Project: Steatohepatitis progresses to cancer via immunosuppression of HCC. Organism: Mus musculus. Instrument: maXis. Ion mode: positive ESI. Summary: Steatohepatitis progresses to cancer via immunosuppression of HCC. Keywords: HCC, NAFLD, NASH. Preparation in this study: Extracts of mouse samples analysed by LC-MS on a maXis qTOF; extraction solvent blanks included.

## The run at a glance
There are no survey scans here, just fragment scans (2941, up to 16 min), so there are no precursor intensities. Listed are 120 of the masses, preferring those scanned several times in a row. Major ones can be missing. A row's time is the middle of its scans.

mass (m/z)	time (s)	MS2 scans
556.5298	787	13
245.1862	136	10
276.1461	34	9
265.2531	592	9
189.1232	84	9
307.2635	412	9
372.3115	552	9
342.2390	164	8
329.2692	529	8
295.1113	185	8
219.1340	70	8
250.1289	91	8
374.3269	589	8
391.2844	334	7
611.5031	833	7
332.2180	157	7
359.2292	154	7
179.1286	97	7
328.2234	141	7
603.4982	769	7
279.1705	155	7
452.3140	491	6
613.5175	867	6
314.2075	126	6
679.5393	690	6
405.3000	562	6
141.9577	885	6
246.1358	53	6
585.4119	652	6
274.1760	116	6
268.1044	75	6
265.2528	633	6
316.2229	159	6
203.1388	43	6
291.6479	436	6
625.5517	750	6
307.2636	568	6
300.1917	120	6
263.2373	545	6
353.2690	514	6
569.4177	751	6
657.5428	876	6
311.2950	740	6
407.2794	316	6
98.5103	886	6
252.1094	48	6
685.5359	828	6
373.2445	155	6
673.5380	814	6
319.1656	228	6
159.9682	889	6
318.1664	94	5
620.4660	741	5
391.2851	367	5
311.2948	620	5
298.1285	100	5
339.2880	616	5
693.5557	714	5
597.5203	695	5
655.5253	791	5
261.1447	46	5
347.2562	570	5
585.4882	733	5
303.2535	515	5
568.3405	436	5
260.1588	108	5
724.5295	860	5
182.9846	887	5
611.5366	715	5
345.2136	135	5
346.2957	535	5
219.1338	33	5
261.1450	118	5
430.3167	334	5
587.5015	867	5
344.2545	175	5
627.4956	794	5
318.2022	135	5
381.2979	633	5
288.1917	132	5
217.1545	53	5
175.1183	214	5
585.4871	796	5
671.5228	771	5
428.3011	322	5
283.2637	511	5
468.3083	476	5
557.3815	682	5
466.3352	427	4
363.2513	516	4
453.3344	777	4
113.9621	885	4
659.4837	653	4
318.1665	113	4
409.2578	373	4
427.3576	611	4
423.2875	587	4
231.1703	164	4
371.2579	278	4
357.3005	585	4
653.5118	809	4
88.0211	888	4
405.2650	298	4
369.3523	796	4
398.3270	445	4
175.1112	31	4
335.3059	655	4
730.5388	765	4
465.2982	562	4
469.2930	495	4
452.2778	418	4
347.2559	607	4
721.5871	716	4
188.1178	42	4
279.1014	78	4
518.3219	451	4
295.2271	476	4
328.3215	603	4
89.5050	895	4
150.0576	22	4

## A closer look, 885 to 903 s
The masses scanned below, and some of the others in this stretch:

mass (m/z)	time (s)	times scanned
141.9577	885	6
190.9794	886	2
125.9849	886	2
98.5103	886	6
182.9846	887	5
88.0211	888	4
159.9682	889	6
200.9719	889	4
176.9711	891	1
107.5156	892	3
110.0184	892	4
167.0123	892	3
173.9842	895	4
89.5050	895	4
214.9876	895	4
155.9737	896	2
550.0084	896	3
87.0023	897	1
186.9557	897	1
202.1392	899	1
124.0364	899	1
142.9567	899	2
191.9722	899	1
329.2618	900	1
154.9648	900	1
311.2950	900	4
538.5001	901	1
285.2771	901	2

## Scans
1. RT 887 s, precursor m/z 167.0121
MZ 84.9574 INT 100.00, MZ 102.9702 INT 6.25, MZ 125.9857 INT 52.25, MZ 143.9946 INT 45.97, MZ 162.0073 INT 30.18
Reads as inorganic or metal-containing ion.

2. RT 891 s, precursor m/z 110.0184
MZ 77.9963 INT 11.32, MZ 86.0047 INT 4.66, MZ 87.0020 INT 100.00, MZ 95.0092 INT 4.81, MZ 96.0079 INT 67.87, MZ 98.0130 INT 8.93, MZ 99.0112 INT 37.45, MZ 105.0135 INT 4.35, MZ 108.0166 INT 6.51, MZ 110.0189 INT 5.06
Reads as inorganic or metal-containing ion.

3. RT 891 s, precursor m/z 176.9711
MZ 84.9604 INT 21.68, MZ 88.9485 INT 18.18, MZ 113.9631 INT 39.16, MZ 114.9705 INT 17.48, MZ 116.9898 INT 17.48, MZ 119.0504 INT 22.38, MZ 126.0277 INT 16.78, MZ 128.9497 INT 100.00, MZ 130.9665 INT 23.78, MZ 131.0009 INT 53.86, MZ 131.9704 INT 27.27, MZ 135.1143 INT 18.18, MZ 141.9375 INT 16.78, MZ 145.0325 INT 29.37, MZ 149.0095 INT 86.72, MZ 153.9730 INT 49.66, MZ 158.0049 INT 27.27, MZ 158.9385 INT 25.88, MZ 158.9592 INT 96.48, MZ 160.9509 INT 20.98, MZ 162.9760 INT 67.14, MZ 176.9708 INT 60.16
Ion formula probably CH7O6P2+. Some main peaks are unassigned, so the spectrum may be mixed.

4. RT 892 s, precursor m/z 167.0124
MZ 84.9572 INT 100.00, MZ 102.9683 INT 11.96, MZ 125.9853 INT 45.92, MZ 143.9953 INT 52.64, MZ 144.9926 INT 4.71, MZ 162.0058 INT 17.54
Reads as inorganic or metal-containing ion.

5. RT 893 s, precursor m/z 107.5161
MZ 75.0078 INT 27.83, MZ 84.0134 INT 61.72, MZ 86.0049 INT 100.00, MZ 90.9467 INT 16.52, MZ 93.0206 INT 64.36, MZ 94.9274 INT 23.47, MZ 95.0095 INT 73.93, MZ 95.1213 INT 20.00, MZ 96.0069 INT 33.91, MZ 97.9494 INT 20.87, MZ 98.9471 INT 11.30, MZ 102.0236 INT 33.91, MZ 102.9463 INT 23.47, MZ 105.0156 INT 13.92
Unknown.

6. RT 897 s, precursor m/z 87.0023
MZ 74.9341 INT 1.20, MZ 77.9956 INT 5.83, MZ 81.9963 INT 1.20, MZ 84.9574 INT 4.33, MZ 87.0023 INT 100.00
Reads as inorganic or metal-containing ion. This scan alone may not settle the call.

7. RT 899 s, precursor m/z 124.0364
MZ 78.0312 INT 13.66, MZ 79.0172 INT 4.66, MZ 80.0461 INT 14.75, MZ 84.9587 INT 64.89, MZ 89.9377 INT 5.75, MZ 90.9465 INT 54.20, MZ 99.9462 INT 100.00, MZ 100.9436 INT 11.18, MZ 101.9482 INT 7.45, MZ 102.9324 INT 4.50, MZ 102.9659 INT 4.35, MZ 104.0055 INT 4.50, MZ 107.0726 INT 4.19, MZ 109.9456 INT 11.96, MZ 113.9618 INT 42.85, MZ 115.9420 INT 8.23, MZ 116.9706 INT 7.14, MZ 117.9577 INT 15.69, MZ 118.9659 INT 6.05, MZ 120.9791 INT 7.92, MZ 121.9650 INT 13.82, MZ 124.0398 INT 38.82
Reads as inorganic or metal-containing ion.

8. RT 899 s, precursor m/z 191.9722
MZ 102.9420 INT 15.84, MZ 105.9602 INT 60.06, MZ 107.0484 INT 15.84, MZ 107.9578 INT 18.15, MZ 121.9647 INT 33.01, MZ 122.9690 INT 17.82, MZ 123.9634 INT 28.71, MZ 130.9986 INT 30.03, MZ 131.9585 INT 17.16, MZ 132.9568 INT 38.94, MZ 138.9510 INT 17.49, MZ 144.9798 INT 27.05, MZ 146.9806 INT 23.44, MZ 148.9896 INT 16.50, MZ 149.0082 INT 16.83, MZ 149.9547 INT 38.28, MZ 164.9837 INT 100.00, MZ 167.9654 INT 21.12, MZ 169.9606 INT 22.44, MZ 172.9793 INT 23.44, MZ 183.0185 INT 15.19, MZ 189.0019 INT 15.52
Reads as inorganic or metal-containing ion.

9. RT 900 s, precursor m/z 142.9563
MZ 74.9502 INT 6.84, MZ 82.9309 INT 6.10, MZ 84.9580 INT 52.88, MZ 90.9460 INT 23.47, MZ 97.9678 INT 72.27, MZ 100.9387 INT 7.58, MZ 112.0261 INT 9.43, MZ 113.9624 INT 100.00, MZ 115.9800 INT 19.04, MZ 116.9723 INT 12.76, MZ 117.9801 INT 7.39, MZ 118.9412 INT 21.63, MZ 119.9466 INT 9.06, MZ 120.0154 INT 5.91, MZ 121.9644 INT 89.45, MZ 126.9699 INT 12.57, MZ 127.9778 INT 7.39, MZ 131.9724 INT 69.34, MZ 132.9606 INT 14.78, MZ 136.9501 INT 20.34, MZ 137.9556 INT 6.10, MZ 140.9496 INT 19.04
Reads as inorganic or metal-containing ion.

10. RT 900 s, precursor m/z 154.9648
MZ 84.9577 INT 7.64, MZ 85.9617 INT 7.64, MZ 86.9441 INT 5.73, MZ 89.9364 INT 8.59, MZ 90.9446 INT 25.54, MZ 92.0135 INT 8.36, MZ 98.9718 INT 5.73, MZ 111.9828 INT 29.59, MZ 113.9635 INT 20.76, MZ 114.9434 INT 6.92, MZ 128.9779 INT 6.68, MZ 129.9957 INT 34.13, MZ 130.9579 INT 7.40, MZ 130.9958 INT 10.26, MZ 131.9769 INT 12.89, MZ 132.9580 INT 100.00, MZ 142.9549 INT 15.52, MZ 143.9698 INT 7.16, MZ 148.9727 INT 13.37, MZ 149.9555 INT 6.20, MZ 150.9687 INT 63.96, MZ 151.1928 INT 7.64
Reads as inorganic or metal-containing ion.

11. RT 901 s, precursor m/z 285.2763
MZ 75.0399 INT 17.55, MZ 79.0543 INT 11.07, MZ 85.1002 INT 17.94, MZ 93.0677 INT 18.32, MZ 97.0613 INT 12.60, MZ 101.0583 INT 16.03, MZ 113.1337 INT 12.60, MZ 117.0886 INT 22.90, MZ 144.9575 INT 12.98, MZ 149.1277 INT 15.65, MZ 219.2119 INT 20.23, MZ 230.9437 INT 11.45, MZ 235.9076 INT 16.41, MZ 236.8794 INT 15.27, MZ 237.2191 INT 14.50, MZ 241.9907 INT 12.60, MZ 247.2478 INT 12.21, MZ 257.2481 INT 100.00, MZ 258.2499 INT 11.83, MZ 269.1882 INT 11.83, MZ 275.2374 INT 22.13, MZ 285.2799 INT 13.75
Low-mass fragments fit 85.1002 C6H13+, 79.0543 C6H7+.

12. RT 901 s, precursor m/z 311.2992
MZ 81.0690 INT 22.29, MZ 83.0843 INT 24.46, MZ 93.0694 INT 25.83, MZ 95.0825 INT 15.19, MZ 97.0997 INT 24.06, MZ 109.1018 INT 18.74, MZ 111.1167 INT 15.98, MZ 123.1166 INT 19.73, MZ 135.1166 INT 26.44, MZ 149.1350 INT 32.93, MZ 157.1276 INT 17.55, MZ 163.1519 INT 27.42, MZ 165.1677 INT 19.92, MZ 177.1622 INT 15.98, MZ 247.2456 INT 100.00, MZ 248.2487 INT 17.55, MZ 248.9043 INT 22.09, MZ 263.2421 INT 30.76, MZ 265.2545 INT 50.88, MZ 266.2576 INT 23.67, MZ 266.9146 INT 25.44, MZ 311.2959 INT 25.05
Low-mass fragments fit 111.1167 C8H15+, 93.0694 C7H9+, 81.0690 C6H9+.

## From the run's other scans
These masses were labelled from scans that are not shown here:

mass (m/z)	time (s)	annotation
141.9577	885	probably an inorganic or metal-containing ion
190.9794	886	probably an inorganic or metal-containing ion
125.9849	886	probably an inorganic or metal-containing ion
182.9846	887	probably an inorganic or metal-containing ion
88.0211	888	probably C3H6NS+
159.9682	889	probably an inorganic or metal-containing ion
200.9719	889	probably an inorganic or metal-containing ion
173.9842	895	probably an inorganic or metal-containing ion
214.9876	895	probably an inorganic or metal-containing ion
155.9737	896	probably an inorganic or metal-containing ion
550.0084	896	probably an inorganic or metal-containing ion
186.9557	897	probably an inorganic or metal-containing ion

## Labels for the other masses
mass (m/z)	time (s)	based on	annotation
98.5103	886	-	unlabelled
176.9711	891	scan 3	tentatively CH7O6P2+ (the spectrum may be mixed)
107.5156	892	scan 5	unlabelled
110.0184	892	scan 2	probably an inorganic or metal-containing ion
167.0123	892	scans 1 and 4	probably an inorganic or metal-containing ion
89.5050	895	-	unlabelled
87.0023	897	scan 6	probably an inorganic or metal-containing ion
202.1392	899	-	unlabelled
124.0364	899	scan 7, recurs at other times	probably an inorganic or metal-containing ion (perhaps background, or a peak's tail)
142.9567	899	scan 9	probably an inorganic or metal-containing ion
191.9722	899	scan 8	probably an inorganic or metal-containing ion
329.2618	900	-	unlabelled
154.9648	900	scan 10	probably an inorganic or metal-containing ion
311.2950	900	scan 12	unlabelled
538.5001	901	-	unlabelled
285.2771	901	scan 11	unlabelled